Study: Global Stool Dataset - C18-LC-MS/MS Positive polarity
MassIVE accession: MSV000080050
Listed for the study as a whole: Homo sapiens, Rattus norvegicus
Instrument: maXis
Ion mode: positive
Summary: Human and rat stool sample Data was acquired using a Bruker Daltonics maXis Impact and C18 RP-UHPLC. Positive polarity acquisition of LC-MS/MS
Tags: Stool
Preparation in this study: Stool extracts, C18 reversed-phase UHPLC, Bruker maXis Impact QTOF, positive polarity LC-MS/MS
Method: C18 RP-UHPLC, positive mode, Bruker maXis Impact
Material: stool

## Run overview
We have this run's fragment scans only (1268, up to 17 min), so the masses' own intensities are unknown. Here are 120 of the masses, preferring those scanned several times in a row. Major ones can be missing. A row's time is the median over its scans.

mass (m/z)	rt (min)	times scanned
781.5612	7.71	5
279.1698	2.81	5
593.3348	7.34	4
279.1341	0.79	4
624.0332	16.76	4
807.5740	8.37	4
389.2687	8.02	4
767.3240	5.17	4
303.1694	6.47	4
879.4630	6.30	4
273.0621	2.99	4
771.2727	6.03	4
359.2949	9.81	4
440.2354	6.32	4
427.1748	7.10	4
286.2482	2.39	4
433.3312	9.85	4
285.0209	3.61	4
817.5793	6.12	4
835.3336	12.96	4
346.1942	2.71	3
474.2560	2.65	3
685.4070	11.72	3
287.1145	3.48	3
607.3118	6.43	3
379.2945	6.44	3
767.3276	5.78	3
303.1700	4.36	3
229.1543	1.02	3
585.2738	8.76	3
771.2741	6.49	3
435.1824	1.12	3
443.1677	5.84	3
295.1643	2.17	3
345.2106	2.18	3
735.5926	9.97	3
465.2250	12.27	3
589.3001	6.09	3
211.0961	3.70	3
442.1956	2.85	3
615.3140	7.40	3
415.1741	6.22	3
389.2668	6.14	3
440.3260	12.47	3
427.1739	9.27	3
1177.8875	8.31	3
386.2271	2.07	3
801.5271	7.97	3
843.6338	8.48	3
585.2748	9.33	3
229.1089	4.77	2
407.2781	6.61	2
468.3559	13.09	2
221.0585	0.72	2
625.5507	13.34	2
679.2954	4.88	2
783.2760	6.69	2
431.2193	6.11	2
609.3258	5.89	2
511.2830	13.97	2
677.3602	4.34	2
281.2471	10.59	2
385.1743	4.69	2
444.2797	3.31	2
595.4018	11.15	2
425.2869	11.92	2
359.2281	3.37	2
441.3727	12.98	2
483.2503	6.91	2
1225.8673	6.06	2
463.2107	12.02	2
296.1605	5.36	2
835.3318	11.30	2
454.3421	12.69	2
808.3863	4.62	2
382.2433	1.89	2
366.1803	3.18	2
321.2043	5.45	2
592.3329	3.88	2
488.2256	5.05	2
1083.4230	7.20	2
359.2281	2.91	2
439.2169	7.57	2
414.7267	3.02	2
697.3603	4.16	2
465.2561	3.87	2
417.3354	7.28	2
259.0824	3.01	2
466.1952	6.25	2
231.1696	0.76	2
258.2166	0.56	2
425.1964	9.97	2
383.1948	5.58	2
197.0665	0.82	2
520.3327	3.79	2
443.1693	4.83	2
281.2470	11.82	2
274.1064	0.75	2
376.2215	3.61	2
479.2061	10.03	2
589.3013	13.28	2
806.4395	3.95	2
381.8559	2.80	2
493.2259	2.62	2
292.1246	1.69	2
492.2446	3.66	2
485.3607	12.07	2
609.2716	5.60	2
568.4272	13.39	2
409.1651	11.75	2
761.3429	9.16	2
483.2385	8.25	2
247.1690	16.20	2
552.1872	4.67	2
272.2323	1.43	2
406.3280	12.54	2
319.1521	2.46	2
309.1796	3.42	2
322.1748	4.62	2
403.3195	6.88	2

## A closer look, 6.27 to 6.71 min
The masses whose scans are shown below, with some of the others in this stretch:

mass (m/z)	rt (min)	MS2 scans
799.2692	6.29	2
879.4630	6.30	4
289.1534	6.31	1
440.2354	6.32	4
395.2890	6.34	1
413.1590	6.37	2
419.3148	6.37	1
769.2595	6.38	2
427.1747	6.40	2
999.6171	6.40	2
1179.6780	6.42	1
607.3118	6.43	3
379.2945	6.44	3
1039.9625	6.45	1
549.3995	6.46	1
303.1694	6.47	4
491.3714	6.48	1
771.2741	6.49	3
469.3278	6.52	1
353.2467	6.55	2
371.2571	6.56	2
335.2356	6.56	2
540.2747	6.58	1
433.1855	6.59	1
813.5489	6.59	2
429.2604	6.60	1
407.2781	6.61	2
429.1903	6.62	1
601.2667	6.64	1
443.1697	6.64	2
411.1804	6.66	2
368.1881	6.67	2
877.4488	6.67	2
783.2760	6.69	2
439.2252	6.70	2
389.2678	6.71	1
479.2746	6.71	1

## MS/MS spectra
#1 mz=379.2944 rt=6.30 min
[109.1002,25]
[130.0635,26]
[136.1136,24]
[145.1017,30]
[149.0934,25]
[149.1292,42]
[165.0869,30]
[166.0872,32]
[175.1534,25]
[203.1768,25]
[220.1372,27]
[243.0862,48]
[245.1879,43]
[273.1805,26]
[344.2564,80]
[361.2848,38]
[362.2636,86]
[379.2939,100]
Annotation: Ion formula probably C22H39N2O3+. A better scan would help confirm this.

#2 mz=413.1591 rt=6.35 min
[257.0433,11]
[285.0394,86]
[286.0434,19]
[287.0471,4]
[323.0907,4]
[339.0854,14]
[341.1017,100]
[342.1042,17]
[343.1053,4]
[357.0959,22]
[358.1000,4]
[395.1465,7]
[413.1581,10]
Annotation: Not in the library, but it fragments like Garcinone C (CC(C)=CCc1c(O)cc2oc3cc(O)c(O)c(CCC(C)(C)O)c3c(=O)c2c1O) offset by -2.0157 = -H2. (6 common, 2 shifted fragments) That gives C23H24O7 ([M+H]+). The link is tentative.
Peaks: 413.1581: C23H25O7+ precursor | 395.1465: C23H23O6+ (H2O lost) | 357.0959: C19H17O7+ (C4H8 lost) | 341.1017: C19H17O6+ (C4H8O lost) | 339.0854: C19H15O6+ (C4H10O lost) | 323.0907: C19H15O5+ (C4H10O2 lost) | 285.0394: C15H9O6+ | 257.0433: C14H9O5+

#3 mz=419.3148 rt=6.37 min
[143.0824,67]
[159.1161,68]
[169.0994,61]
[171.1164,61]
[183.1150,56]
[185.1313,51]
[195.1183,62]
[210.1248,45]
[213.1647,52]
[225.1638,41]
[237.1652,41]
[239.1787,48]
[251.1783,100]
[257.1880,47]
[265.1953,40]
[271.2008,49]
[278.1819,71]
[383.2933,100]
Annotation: Ion formula probably C26H43O4+.

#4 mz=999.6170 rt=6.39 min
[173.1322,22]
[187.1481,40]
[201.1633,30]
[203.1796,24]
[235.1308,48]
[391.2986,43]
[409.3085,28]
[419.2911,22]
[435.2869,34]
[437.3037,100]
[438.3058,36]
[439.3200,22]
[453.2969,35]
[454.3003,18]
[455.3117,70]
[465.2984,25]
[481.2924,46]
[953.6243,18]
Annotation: Small ions: 173.1322 C13H17+.

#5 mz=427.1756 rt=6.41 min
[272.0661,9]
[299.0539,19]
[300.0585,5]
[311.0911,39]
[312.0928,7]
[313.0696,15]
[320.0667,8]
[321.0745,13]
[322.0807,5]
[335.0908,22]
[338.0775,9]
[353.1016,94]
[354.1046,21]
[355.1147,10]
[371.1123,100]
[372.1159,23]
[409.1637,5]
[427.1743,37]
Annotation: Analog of Cratoxyarborenone E (COc1c(O)cc2c(=O)c3c(O)cc(O)c(CC=C(C)C)c3oc2c1CC=C(C)C); mass difference +15.9949, +O. 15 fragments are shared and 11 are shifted. Ion C24H27O7+, neutral C24H26O7. The scaffold is a hypothesis.
Peaks: 427.1743: C24H27O7+ precursor | 371.1123: C20H19O7+ (C4H8 lost) | 355.1147: C20H19O6+ (C4H8O lost) | 353.1016: C20H17O6+ (C4H10O lost) | 313.0696: C17H13O6+ | 311.0911: C18H15O5+ | 299.0539: C16H11O6+

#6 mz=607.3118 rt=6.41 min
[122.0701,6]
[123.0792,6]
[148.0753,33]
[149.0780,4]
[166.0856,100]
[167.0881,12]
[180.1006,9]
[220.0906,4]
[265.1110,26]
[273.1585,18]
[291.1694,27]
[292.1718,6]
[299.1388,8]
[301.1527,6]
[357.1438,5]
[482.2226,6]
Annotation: Ion formula probably C33H43N4O7+. Likely class: Tetrapyrroles and derivatives.
Peaks: 357.1438: C19H21N2O5+ | 301.1527: C17H21N2O3+ | 299.1388: C17H19N2O3+ | 291.1694: C16H23N2O3+ | 273.1585: C16H21N2O2+ | 220.0906: C7H14N3O5+ | 180.1006: C10H14NO2+ | 166.0856: C9H12NO2+ | 148.0753: C9H10NO+ | 123.0792: C8H11O+ | 122.0701: C6H8N3+

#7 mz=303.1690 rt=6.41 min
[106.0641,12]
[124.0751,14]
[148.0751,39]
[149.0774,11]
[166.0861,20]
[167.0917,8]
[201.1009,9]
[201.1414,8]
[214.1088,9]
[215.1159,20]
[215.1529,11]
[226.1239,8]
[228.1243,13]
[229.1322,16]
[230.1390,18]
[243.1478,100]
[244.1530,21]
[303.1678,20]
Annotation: Tentatively CCC1=C(C)C(=O)NC1=Cc1[nH]c(C)c(CCC(=O)O)c1C or a related isomer (C17H22N2O3, [M+H]+). Likely class: Tetrapyrroles and derivatives.
Peaks: 303.1678: C17H23N2O3+ precursor | 243.1478: C15H19N2O+ (C2H4O2 lost) | 230.1390: C14H18N2O+• | 229.1322: C14H17N2O+ (C3H6O2 lost) | 228.1243: C14H16N2O+• | 215.1529: C14H19N2+ (C3H4O3 lost) | 215.1159: C13H15N2O+ (C4H8O2 lost) | 201.1009: C12H13N2O+ | 166.0861: C9H12NO2+ | 148.0751: C9H10NO+ | 124.0751: C7H10NO+ | 106.0641: C7H8N+
Candidates for C17H22N2O3 [M+H]+, with the chance of each: CCC1=C(C)C(=O)NC1=Cc1[nH]c(C)c(CCC(=O)O)c1C (10%) | CCC1=C(CC)C(=Cc2[nH]cc(CCC(=O)O)c2C)NC1=O (4%) | CCC1=C(C)C(=O)NC1=Cc1cc(C)c(CCCC(=O)O)[nH]1 (3%) | other (83%)

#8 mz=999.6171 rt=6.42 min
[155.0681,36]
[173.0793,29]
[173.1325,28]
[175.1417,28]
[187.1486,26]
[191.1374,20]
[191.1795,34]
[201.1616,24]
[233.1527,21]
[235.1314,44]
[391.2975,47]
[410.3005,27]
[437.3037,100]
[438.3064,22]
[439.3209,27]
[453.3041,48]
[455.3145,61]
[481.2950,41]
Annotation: Small ions: 173.1325 C13H17+.

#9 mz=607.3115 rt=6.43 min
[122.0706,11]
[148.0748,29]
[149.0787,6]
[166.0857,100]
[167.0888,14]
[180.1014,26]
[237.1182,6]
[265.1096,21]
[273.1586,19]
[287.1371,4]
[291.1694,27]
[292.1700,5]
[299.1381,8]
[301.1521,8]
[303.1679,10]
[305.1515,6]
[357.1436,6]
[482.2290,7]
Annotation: Ion formula probably C33H43N4O7+. Likely class: Tetrapyrroles and derivatives.
Peaks: 357.1436: C19H21N2O5+ | 305.1515: C21H21O2+ | 303.1679: C17H23N2O3+ | 301.1521: C17H21N2O3+ | 299.1381: C17H19N2O3+ | 291.1694: C16H23N2O3+ | 287.1371: C16H19N2O3+ | 273.1586: C16H21N2O2+ | 265.1096: C17H15NO2+• | 237.1182: C7H17N4O5+ | 180.1014: C10H14NO2+ | 166.0857: C9H12NO2+ | 148.0748: C9H10NO+ | 122.0706: C6H8N3+

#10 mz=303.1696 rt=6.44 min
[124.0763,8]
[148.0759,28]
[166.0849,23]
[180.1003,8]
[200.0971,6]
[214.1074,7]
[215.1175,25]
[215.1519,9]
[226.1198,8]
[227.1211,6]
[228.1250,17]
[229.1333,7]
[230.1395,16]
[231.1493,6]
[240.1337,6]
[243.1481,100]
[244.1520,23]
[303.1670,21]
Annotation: Ion formula C17H23N2O3+; adduct and structure open. Likely class: Tetrapyrroles and derivatives.
Peaks: 303.1670: C17H23N2O3+ precursor | 243.1481: C15H19N2O+ (C2H4O2 lost) | 231.1493: C14H19N2O+ (C3H4O2 lost) | 230.1395: C14H18N2O+• | 229.1333: C14H17N2O+ (C3H6O2 lost) | 228.1250: C14H16N2O+• | 215.1519: C14H19N2+ (C3H4O3 lost) | 215.1175: C13H15N2O+ (C4H8O2 lost) | 180.1003: C10H14NO2+ | 166.0849: C9H12NO2+ | 148.0759: C9H10NO+ | 124.0763: C7H10NO+

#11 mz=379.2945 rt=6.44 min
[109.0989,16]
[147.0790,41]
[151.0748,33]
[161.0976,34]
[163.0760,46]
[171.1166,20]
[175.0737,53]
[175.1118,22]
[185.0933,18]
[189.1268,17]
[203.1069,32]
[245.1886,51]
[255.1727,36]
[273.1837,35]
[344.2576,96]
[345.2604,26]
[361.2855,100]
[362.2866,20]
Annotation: Ion formula probably C22H39N2O3+.
Peaks: 361.2855: C22H37N2O2+ (H2O lost) | 344.2576: C22H34NO2+ (H2O + NH3 lost) | 245.1886: C17H25O+ | 203.1069: C13H15O2+ | 189.1268: C13H17O+ | 175.1118: C12H15O+ | 175.0737: C11H11O2+ | 171.1166: C13H15+ | 151.0748: C9H11O2+ | 147.0790: C10H11O+

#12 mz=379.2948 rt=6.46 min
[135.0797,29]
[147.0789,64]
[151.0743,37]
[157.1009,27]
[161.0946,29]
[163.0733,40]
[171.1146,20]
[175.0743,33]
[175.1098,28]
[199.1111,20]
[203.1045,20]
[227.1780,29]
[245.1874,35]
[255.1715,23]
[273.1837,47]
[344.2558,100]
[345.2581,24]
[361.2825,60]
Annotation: Ion formula probably C22H39N2O3+.
Peaks: 361.2825: C22H37N2O2+ (H2O lost) | 344.2558: C22H34NO2+ (H2O + NH3 lost) | 245.1874: C17H25O+ | 203.1045: C13H15O2+ | 199.1111: C14H15O+ | 175.1098: C12H15O+ | 175.0743: C11H11O2+ | 161.0946: C11H13O+ | 157.1009: C12H13+ | 151.0743: C9H11O2+ | 147.0789: C10H11O+ | 135.0797: C9H11O+

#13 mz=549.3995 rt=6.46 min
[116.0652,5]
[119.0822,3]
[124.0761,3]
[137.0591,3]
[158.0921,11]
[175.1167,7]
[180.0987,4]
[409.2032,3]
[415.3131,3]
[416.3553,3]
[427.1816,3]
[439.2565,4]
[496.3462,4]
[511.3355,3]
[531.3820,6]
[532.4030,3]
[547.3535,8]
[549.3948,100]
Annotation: Ion formula probably C30H53N4O5+. A better scan would help confirm this.

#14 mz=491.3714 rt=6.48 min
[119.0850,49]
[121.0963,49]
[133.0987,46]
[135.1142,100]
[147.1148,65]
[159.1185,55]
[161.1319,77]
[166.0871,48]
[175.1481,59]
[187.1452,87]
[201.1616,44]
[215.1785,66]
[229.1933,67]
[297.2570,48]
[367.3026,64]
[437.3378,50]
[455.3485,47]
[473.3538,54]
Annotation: Ion formula C30H51O5+; adduct and structure open.

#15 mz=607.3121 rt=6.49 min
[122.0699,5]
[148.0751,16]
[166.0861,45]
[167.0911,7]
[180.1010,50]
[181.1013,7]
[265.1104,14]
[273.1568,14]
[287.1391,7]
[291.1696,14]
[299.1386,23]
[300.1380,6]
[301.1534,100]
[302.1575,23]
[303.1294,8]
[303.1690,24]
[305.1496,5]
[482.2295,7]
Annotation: Likely formula C33H42N4O7 ([M+H]+, ion C33H43N4O7+). Likely class: Tetrapyrroles and derivatives.
Peaks: 305.1496: C16H21N2O4+ | 303.1690: C17H23N2O3+ | 303.1294: C11H19N4O6+ | 301.1534: C17H21N2O3+ | 300.1380: C21H18NO+ | 299.1386: C17H19N2O3+ | 291.1696: C16H23N2O3+ | 287.1391: C16H19N2O3+ | 273.1568: C16H21N2O2+ | 180.1010: C10H14NO2+ | 166.0861: C9H12NO2+ | 148.0751: C9H10NO+ | 122.0699: C6H8N3+

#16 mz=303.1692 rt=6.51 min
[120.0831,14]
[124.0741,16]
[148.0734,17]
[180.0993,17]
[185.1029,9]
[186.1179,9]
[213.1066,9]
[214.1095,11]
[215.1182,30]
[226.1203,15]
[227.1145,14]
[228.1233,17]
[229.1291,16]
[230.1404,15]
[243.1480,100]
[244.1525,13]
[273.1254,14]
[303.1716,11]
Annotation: Likely formula C17H22N2O3 ([M+H]+, ion C17H23N2O3+). A better scan would help confirm this.
Peaks: 303.1716: C17H23N2O3+ precursor | 243.1480: C15H19N2O+ (C2H4O2 lost) | 230.1404: C14H18N2O+• | 228.1233: C14H16N2O+• | 226.1203: C15H16NO+ (C2H7NO2 lost) | 215.1182: C13H15N2O+ (C4H8O2 lost) | 214.1095: C13H14N2O+• | 124.0741: C7H10NO+

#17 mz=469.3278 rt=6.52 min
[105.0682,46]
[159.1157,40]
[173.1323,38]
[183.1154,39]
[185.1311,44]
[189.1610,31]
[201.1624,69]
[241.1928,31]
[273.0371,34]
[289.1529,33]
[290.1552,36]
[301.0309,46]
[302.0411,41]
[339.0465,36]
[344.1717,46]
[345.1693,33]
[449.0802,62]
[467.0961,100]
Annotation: Ion formula probably C30H45O4+. A better scan would help confirm this. Some main peaks are unassigned, so the spectrum may be mixed.

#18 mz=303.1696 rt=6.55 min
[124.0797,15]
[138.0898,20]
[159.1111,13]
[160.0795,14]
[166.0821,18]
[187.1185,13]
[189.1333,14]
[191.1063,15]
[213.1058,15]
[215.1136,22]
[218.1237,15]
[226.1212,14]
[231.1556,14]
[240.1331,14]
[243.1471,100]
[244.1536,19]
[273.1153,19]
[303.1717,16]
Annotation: Likely formula C17H22N2O3 ([M+H]+, ion C17H23N2O3+).
Peaks: 303.1717: C17H23N2O3+ precursor | 243.1471: C15H19N2O+ (C2H4O2 lost) | 226.1212: C15H16NO+ (C2H7NO2 lost) | 191.1063: C12H15O2+ | 159.1111: C7H15N2O2+ | 138.0898: C8H12NO+

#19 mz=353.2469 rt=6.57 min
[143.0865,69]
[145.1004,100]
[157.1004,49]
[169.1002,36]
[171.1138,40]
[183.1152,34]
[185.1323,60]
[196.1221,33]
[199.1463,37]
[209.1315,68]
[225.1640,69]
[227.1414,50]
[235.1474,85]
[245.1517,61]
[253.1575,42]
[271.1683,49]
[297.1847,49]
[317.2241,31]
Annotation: Ion formula C24H33O2+; adduct and structure open. Likely class: Steroids and steroid derivatives. May be an in-source fragment.
Peaks: 317.2241: C24H29+ (2 H2O lost) | 297.1847: C20H25O2+ (C4H8 lost) | 271.1683: C18H23O2+ (C6H10 lost) | 253.1575: C18H21O+ | 245.1517: C16H21O2+ | 235.1474: C18H19+ | 227.1414: C16H19O+ | 225.1640: C17H21+ | 209.1315: C16H17+ | 199.1463: C15H19+ | 185.1323: C14H17+ | 183.1152: C14H15+ | 169.1002: C13H13+ | 157.1004: C12H13+ | 145.1004: C11H13+

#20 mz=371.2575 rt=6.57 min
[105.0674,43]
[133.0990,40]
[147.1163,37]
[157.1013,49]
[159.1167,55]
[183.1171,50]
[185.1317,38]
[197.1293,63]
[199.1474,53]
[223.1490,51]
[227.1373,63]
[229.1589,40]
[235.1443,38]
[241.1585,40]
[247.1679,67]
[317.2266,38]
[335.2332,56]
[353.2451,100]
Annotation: Ion formula C24H35O3+; adduct and structure open. Likely class: Steroids and steroid derivatives. May be an in-source fragment.
Peaks: 353.2451: C24H33O2+ (H2O lost) | 335.2332: C24H31O+ (2 H2O lost) | 317.2266: C24H29+ (3 H2O lost) | 247.1679: C16H23O2+ | 241.1585: C17H21O+ | 229.1589: C16H21O+ | 199.1474: C15H19+ | 185.1317: C14H17+ | 183.1171: C14H15+ | 159.1167: C12H15+ | 157.1013: C12H13+ | 147.1163: C11H15+

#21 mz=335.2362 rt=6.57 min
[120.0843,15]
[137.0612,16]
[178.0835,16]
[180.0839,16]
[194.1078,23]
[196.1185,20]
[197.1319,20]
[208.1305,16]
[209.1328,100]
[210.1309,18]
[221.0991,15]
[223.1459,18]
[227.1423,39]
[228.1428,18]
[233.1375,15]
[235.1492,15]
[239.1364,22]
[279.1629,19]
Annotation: Ion formula probably C24H31O+. May be an in-source fragment. Some main peaks are unassigned, so the spectrum may be mixed.

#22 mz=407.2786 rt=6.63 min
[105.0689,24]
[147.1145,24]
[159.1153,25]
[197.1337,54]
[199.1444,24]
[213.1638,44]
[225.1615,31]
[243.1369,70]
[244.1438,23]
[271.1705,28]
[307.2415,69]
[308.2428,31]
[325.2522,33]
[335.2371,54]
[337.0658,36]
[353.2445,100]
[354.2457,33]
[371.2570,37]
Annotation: [M+H]+ of C24H38O5; best candidate, uncertain: 3-alpha-7-beta-12-keto, CC(CCC(=O)O)C1CCC2C3C(O)CC4CC(O)CCC4(C)C3CC(=O)C12C.

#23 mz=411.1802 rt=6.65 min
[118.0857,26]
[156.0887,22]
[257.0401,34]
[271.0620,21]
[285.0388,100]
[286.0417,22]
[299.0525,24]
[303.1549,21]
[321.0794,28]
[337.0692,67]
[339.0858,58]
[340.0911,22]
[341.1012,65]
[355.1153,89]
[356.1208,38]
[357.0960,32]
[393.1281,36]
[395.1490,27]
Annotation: Tentatively 3-isomangostin, COc1c(O)cc2oc3cc4c(c(O)c3c(=O)c2c1CC=C(C)C)CCC(C)(C)O4 or a related isomer (C24H26O6, [M+H]+). Some main peaks are unassigned, so the spectrum may be mixed.

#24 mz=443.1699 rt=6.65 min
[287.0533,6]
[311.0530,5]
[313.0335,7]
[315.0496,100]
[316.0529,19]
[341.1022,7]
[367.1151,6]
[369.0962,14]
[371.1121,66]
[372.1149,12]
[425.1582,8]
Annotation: Likely formula C24H26O8 ([M+H]+, ion C24H27O8+).
Peaks: 425.1582: C24H25O7+ (H2O lost) | 371.1121: C20H19O7+ (C4H8O lost) | 369.0962: C20H17O7+ (C4H10O lost) | 367.1151: C21H19O6+ (C3H8O2 lost) | 341.1022: C19H17O6+ | 315.0496: C16H11O7+ | 313.0335: C16H9O7+ | 311.0530: C17H11O6+ | 287.0533: C15H11O6+

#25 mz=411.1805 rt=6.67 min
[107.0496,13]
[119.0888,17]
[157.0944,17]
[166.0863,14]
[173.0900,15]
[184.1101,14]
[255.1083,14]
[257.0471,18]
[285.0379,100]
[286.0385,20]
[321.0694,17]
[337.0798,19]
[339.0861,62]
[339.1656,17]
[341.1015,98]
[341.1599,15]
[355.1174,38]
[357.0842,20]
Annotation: Likely formula C24H26O6 ([M+H]+, ion C24H27O6+).

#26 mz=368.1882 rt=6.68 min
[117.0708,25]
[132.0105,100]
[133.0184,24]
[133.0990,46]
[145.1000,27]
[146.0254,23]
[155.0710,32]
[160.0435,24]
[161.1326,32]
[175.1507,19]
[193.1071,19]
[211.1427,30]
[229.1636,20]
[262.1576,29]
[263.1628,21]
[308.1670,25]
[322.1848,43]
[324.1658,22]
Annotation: Ion formula probably C19H30NO4S+.

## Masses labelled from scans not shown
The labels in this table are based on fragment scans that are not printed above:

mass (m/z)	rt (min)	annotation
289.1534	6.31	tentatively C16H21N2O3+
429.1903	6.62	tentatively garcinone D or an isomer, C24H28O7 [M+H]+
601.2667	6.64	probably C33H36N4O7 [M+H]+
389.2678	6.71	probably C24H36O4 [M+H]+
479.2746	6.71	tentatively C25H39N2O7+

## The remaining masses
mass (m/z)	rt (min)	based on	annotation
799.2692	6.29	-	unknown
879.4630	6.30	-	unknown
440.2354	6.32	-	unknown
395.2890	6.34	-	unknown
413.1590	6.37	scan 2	probably C23H24O7 [M+H]+
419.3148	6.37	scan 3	tentatively C26H43O4+
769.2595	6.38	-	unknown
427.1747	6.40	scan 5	C24H27O7+
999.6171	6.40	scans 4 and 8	unknown
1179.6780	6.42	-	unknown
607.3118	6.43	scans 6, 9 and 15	probably C33H42N4O7 [M+H]+
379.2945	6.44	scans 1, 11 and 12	tentatively C22H39N2O3+
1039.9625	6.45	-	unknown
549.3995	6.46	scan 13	tentatively C30H53N4O5+
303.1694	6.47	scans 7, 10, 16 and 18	tentatively CCC1=C(C)C(=O)NC1=Cc1[nH]c(C)c(CCC(=O)O)c1C or an isomer, C17H22N2O3 [M+H]+
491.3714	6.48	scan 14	probably C30H51O5+
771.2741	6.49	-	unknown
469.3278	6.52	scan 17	tentatively C30H45O4+ (the spectrum may be mixed)
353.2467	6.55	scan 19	C24H33O2+
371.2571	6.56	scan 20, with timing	probably [M+H-2H2O]+ of the molecule that gives 407.2781 (tentatively 3-alpha-7-beta-12-keto)
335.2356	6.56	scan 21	tentatively C24H31O+ (the spectrum may be mixed)
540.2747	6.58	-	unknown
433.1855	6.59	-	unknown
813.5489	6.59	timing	probably [2M+H]+ of the molecule that gives 407.2781 (tentatively 3-alpha-7-beta-12-keto)
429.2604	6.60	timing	probably [M+Na]+ of the molecule that gives 407.2781 (tentatively 3-alpha-7-beta-12-keto)
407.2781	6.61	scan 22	tentatively 3-alpha-7-beta-12-keto, C24H38O5 [M+H]+
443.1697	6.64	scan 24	probably C24H26O8 [M+H]+
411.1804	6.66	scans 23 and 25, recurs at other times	tentatively 3-isomangostin or an isomer, C24H26O6 [M+H]+ (the spectrum may be mixed) (perhaps background, or a peak's tail)
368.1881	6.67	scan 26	tentatively C19H30NO4S+
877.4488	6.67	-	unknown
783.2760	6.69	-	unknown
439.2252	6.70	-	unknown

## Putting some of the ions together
- At 6.61 min, 4 masses probably come from one molecule, tentatively 3-alpha-7-beta-12-keto (C24H38O5): 407.2781 [M+H]+, 429.2604 [M+Na]+, 371.2571 [M+H-2H2O]+ and 813.5489 [2M+H]+.